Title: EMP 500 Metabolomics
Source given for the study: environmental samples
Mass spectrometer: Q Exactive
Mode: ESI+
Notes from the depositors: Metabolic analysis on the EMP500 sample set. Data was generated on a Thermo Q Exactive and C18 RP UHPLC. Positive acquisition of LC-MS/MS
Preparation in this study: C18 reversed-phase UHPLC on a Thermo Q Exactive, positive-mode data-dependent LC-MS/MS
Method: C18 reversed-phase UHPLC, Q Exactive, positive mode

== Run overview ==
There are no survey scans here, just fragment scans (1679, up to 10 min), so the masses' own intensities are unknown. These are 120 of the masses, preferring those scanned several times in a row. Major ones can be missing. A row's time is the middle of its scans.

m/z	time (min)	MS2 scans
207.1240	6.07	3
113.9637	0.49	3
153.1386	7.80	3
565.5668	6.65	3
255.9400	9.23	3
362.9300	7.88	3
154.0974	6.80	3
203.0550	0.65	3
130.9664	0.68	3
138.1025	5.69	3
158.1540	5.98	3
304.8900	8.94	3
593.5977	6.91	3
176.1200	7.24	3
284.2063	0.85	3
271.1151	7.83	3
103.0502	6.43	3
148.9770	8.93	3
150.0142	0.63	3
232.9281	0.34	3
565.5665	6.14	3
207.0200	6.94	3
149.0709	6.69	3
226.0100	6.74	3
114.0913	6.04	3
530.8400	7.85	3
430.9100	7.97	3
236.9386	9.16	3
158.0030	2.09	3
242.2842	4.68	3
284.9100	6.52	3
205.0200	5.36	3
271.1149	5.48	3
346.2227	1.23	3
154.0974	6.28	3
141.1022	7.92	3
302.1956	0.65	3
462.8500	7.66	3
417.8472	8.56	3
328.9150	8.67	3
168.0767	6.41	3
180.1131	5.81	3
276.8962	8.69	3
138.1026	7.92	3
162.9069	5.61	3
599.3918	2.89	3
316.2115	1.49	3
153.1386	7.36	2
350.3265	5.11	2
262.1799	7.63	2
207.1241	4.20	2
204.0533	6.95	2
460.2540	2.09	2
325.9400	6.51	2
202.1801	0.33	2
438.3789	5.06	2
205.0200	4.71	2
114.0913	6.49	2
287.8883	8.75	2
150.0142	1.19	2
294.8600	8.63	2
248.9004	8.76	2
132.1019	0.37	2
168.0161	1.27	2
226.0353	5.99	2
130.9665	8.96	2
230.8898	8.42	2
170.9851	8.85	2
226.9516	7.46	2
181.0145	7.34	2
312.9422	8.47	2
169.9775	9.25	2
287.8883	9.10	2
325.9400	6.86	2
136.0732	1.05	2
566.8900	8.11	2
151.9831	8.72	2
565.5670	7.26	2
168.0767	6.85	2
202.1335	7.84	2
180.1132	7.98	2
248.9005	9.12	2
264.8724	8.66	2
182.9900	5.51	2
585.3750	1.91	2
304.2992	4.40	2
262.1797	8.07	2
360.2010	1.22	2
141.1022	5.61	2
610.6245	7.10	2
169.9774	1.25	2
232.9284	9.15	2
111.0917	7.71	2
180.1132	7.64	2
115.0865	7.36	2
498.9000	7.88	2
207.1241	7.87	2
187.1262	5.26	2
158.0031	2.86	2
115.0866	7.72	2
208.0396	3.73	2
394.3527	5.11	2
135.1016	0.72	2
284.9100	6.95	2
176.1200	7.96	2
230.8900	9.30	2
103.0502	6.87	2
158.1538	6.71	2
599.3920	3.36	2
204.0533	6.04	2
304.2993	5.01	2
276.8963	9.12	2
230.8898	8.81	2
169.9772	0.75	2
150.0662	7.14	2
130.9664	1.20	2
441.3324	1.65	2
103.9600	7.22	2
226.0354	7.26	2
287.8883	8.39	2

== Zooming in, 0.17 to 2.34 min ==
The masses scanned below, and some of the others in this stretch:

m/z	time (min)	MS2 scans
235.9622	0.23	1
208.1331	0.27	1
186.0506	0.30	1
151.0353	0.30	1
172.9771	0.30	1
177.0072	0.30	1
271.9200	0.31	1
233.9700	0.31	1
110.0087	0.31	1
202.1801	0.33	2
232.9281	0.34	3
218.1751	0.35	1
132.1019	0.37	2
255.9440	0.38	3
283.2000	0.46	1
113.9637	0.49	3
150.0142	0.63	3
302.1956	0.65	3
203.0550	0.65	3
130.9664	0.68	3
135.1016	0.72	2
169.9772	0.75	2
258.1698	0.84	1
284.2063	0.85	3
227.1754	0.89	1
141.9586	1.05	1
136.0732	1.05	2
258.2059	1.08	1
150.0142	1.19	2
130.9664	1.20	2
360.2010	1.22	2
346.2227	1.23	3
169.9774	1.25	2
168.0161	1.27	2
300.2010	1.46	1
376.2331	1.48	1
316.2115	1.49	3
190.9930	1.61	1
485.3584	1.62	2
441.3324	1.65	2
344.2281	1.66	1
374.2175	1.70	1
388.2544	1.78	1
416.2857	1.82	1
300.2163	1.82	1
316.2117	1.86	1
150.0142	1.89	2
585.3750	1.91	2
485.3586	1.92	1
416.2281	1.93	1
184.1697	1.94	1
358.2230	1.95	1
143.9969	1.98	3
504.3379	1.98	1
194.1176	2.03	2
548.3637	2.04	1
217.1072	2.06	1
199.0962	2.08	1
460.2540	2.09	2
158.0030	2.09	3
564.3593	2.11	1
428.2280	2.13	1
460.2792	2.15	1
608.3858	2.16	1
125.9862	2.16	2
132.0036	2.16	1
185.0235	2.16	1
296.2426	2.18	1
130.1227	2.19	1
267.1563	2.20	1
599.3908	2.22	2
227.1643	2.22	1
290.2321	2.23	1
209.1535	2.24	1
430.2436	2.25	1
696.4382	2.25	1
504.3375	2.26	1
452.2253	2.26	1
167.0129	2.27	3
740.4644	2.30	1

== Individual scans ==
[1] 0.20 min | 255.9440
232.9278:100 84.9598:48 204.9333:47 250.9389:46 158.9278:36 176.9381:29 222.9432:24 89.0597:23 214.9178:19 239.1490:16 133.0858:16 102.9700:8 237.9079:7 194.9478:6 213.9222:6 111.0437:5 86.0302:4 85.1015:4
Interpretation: Reads as inorganic or metal-containing ion. Confidence 0.80.

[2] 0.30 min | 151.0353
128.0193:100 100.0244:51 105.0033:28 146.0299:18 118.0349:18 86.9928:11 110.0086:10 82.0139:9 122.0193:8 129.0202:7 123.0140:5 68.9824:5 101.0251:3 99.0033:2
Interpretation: Probably not a sample metabolite as such: magnesium adduct ion, MgC5H7N2O2+. Confidence 0.79.

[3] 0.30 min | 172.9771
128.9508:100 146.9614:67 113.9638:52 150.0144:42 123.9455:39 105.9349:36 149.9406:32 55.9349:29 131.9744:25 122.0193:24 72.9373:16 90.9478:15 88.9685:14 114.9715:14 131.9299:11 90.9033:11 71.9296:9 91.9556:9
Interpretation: Reads as inorganic or metal-containing ion. Confidence 0.80.

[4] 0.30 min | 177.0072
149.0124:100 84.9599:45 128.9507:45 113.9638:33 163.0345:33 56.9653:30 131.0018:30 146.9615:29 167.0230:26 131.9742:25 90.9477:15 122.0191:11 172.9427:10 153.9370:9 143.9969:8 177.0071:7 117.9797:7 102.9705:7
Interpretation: Probably not a sample metabolite as such: calcium adduct ion, CaC4H9O5+. Confidence 0.85.

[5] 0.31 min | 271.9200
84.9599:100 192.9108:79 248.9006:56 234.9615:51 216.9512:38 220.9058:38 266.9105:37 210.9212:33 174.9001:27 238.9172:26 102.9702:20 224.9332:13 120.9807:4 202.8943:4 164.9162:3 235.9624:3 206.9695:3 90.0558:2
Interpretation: Reads as inorganic or metal-containing ion. Confidence 0.80.

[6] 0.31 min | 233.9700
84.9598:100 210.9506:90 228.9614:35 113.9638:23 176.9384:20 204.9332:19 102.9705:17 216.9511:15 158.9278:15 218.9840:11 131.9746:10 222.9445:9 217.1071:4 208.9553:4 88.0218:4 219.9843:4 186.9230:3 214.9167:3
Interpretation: Reads as inorganic or metal-containing ion. Confidence 0.80.

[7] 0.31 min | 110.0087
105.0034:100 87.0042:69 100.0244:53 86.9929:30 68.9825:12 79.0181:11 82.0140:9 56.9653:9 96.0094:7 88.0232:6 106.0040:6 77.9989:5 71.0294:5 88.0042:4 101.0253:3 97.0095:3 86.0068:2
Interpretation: Probably not a sample metabolite as such: magnesium adduct ion, MgC3H4NO2+. Confidence 0.88.

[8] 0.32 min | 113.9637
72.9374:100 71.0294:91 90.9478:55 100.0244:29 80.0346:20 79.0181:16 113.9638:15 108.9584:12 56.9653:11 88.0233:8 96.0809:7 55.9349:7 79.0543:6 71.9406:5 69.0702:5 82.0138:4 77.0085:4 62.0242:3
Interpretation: Probably not a sample metabolite as such: iron adduct ion, FeC2H4NO+. A better scan would help confirm this. Confidence 0.95.

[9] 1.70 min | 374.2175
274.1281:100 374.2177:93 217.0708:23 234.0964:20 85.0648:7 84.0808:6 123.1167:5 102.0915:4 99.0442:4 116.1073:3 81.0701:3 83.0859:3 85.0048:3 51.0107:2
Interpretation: Best ion formula, uncertain: C18H32NO7+. Confidence 0.61.

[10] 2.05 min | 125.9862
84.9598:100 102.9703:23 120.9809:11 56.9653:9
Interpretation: Probably not a sample metabolite as such: calcium adduct ion, CaC3H4NO2+. Confidence 0.65.

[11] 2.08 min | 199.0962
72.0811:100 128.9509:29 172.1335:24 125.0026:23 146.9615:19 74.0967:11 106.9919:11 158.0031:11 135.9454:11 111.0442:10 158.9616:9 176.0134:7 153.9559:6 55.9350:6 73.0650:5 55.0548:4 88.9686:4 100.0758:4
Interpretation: The ion is C10H15O4+. A better scan would help confirm this. Much of the strong signal is not assigned to this ion.

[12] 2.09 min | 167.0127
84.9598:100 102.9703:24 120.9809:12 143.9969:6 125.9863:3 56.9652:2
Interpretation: Probably not a sample metabolite as such: calcium adduct ion, CaC5H7N2O2+. Confidence 0.89.

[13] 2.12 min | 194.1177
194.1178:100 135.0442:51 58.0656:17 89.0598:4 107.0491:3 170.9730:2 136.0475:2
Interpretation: Losses from the precursor: C3H9N to 135.0442. Fragments: 135.0442 C8H7O2+, 107.0491 C7H7O+, 58.0656 C3H8N+. C11H16NO2+; most likely C11H16NO2 as [M]+. No structure assigned. Confidence 0.88.
Ranked candidates for C11H16NO2 [M]+:
- (4-carboxyphenyl)methyl-trimethylazanium, C[N+](C)(C)Cc1ccc(C(=O)O)cc1, p=0.57
- (3-carboxyphenyl)methyl-trimethylazanium, C[N+](C)(C)Cc1cccc(C(=O)O)c1, p=0.06
- none of these, p=0.37

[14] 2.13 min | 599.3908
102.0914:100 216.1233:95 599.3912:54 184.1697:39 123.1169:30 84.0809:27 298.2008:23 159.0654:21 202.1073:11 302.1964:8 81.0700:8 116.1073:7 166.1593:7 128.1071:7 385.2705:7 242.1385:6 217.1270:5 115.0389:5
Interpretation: Ranked ion formulas (unconfirmed): C31H55N2O9+ 0.56. Assuming C31H55N2O9+: fragment formulas: 216.1233 C10H18NO4+, 184.1697 C11H22NO+, 123.1169 C9H15+, 102.0914 C5H12NO+.

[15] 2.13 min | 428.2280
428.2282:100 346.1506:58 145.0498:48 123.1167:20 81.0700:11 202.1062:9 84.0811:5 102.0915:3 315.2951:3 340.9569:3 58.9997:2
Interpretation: Ranked ion formulas (unconfirmed): C21H34NO8+ 0.84. Assuming C21H34NO8+: fragment formulas: 346.1506 C15H24NO8+, 145.0498 C6H9O4+, 123.1167 C9H15+.

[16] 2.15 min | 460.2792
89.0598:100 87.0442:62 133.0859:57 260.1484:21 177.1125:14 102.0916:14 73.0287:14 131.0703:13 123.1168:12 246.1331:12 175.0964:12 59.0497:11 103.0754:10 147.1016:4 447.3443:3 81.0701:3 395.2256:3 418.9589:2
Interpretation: Low-mass fragments fit 133.0859 C6H13O3+, 102.0916 C5H12NO+, 89.0598 C4H9O2+, 87.0442 C4H7O2+, 73.0287 C3H5O2+. Possible markers: 133.0859 (polyethylene glycol unit), 89.0598 (polyethylene glycol unit). Ranked ion formulas (unconfirmed): C21H44NNaO6P+ 0.11.

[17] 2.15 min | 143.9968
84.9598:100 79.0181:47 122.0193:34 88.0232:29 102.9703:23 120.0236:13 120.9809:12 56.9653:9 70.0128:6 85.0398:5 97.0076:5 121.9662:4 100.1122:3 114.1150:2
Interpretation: Low-mass fragments fit 79.0181 C5H3O+.

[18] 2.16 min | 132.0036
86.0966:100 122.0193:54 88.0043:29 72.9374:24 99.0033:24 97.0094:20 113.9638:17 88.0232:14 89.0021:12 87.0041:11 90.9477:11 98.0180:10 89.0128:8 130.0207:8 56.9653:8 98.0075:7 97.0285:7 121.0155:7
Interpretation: No annotation.

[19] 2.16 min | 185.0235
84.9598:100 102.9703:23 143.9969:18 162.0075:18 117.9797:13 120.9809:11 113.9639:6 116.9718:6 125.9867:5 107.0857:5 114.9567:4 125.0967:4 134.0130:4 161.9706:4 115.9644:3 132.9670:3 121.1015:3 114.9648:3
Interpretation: Reads as inorganic or metal-containing ion. Confidence 0.80.

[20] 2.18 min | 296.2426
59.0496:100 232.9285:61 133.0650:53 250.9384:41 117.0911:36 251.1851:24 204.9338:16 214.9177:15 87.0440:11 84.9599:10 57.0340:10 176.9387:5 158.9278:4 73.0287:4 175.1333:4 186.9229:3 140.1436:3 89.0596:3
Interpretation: Losses from the precursor: C2H7N to 251.1851. Fragment formulas: 251.1851 C12H27O5+, 117.0911 C6H13O2+, 87.0440 C4H7O2+, 59.0496 C3H7O+. C14H34NO5+; most likely C14H30O5 as [M+NH4]+. No structure assigned.

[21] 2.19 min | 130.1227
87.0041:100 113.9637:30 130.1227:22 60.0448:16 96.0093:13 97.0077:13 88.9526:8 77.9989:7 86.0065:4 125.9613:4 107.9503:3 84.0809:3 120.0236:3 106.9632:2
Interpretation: Best ion formula, uncertain: C7H16NO+. Much of the strong signal is not assigned to this ion.

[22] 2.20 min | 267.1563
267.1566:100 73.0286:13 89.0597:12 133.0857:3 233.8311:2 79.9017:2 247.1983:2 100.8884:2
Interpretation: Best ion formula, uncertain: C13H24NaO4+. A better scan would help confirm this. Confidence 0.70.
Ranked candidates for C13H24O4 [M+Na]+:
- 2-[7-(1,3-dioxolan-2-yl)heptan-2-yl]-1,3-dioxolane, CC(CCCCCC1OCCO1)C1OCCO1, p=0.12
- 2-[7-(1,3-dioxolan-2-yl)heptyl]-1,3-dioxolane, C(CCCC1OCCO1)CCCC1OCCO1, p=0.04
- none of these, p=0.84

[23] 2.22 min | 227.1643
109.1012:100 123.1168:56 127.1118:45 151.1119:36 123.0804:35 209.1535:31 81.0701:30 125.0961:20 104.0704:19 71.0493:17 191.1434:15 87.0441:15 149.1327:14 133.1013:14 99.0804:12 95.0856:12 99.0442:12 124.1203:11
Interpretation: Losses from the precursor: H2O to 209.1535, 2 H2O to 191.1434. Fragments: 123.1168 C9H15+, 109.1012 C8H13+. C13H23O3+; most likely C13H22O3 as [M+H]+. No structure assigned. Confidence 0.87.
Ranked candidates for C13H22O3 [M+H]+:
- 6,6-dimethyl-2,5,10-undecanetrione, CC(=O)CCCC(C)(C)C(=O)CCC(C)=O, p=0.15
- none of these, p=0.85

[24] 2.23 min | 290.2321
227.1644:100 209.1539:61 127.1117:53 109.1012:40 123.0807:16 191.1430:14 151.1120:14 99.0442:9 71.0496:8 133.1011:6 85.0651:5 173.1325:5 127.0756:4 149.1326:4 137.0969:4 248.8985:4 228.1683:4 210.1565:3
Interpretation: Assigned product ions: 227.1644 C13H23O3+, 209.1539 C13H21O2+. Best ion formula, uncertain: C15H32NO4+. Confidence 0.85.

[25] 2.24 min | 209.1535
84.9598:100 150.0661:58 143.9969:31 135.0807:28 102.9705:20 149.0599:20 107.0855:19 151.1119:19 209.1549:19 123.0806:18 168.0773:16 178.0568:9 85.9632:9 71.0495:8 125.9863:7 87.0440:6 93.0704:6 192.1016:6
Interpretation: Elutes with scan 23, and the two masses fit one molecule, C13H22O3, as [M+H]+ there and [M+H-H2O]+ here. That would make the ion C13H21O2+.

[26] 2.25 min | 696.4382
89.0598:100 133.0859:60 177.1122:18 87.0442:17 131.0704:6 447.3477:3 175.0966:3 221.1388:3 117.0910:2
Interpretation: Peaks explained: 177.1122 C8H17O4+, 133.0859 C6H13O3+, 89.0598 C4H9O2+, 87.0442 C4H7O2+. [M+NH4]+ of C30H62O16, probably HO-PEG15-OH, OCCOCCOCCOCCOCCOCCOCCOCCOCCOCCOCCOCCOCCOCCOCCO. Confidence 0.89. Likely class: Organooxygen compounds.
Ranked candidates for C30H62O16 [M+NH4]+:
- HO-PEG15-OH, OCCOCCOCCOCCOCCOCCOCCOCCOCCOCCOCCOCCOCCOCCOCCO, p=0.89
- none of these, p=0.11

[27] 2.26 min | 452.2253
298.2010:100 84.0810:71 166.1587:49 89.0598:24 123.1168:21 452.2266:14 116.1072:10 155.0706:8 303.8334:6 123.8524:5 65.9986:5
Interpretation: [M+Na]+ of C21H35NO8; best candidate, uncertain: COC(=O)CCC(=O)OCCN1C(C)(C)CC(OC(=O)CCC(=O)OC)CC1(C)C. Confidence 0.50.
Ranked candidates for C21H35NO8 [M+Na]+:
- COC(=O)CCC(=O)OCCN1C(C)(C)CC(OC(=O)CCC(=O)OC)CC1(C)C, p=0.50
- none of these, p=0.50

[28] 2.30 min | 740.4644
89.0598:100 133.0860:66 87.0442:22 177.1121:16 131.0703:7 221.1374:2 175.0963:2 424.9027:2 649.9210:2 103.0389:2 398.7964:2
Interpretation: Assigned ions: 177.1121 C8H17O4+, 133.0860 C6H13O3+, 89.0598 C4H9O2+, 87.0442 C4H7O2+. [M+NH4]+ of C32H66O17, probably HO-PEG16-OH, OCCOCCOCCOCCOCCOCCOCCOCCOCCOCCOCCOCCOCCOCCOCCOCCO. Confidence 0.84. Likely class: Organooxygen compounds.
Ranked candidates for C32H66O17 [M+NH4]+:
- HO-PEG16-OH, OCCOCCOCCOCCOCCOCCOCCOCCOCCOCCOCCOCCOCCOCCOCCOCCO, p=0.84
- none of these, p=0.16

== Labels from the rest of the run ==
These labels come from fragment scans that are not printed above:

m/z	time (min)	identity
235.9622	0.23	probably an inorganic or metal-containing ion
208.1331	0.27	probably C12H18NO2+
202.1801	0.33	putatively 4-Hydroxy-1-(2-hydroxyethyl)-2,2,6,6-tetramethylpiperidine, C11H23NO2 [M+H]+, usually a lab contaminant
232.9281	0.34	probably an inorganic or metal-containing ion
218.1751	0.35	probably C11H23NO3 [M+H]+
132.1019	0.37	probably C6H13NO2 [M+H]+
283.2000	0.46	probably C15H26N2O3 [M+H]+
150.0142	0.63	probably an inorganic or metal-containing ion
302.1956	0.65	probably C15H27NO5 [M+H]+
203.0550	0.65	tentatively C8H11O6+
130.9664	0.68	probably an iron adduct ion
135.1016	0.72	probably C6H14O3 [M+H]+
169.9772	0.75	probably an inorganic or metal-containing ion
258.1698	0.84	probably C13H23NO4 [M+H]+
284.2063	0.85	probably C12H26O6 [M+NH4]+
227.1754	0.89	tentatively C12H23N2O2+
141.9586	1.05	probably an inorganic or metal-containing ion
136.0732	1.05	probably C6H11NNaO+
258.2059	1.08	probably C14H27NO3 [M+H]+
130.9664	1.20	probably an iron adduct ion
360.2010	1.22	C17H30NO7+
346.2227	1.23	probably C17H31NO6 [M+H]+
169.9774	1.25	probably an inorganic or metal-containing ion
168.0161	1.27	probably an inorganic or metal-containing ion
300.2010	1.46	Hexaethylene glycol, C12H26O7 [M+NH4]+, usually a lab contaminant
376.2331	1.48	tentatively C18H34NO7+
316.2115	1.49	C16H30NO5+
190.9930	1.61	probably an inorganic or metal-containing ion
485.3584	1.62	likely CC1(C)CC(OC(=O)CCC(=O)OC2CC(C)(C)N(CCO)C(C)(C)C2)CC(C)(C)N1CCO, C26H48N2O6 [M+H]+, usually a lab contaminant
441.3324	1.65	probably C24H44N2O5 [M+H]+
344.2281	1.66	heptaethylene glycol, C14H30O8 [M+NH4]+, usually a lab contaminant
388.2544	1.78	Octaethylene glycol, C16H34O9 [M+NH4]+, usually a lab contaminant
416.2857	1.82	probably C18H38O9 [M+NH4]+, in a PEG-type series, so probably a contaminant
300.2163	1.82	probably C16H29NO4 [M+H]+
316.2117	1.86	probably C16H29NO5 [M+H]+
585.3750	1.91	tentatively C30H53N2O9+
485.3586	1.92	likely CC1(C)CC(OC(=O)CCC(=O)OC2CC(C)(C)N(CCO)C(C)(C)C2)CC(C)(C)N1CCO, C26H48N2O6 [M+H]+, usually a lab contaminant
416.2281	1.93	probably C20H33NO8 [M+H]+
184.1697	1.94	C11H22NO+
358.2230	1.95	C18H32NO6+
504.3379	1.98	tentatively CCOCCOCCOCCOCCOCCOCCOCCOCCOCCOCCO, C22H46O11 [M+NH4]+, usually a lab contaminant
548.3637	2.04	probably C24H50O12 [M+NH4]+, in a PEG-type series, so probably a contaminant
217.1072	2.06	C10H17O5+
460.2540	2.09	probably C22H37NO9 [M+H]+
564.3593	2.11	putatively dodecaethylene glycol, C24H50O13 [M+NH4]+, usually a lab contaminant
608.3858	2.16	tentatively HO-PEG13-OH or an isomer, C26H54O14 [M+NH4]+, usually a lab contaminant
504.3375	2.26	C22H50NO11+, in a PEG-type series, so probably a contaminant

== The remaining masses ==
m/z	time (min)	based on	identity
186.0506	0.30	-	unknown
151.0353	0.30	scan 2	probably a magnesium adduct ion
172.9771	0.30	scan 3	probably an inorganic or metal-containing ion
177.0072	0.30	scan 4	probably a calcium adduct ion
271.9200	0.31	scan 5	probably an inorganic or metal-containing ion
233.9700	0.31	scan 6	probably an inorganic or metal-containing ion
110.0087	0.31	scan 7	probably a magnesium adduct ion
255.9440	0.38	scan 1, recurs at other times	probably an inorganic or metal-containing ion (perhaps background, or a peak's tail)
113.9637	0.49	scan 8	probably an iron adduct ion
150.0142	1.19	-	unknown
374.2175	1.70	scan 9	tentatively C18H32NO7+
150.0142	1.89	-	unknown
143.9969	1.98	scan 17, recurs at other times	unknown (perhaps background, or a peak's tail)
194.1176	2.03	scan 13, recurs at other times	probably C11H16NO2 [M]+ (perhaps background, or a peak's tail)
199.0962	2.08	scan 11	probably C10H15O4+ (the spectrum may be mixed)
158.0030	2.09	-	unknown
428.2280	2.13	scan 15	unknown
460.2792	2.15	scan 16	unknown
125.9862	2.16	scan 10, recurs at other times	probably a calcium adduct ion (perhaps background, or a peak's tail)
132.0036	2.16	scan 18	unknown
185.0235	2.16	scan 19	probably an inorganic or metal-containing ion
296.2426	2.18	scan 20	probably C14H30O5 [M+NH4]+
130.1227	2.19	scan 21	tentatively C7H16NO+ (the spectrum may be mixed)
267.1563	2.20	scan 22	tentatively C13H24NaO4+
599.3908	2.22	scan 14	unknown
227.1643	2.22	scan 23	probably C13H22O3 [M+H]+
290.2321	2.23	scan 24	tentatively C15H32NO4+
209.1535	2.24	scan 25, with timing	probably [M+H-H2O]+ of the molecule that gives 227.1643 (C13H22O3)
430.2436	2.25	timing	probably [M+H]+ of the molecule that gives 452.2253 (C21H35NO8), usually a lab contaminant
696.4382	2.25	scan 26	likely HO-PEG15-OH, C30H62O16 [M+NH4]+, usually a lab contaminant
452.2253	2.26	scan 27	tentatively COC(=O)CCC(=O)OCCN1C(C)(C)CC(OC(=O)CCC(=O)OC)CC1(C)C, C21H35NO8 [M+Na]+, usually a lab contaminant
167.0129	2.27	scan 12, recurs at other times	probably a calcium adduct ion (perhaps background, or a peak's tail)
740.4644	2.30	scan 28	likely HO-PEG16-OH, C32H66O17 [M+NH4]+, usually a lab contaminant

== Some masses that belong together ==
- At 2.22 min, 2 masses probably come from one molecule, C13H22O3: 227.1643 [M+H]+ and 209.1535 [M+H-H2O]+.
- At 2.26 min, 2 masses probably come from one molecule, tentatively COC(=O)CCC(=O)OCCN1C(C)(C)CC(OC(=O)CCC(=O)OC)CC1(C)C (C21H35NO8), usually a lab contaminant: 452.2253 [M+Na]+ and 430.2436 [M+H]+.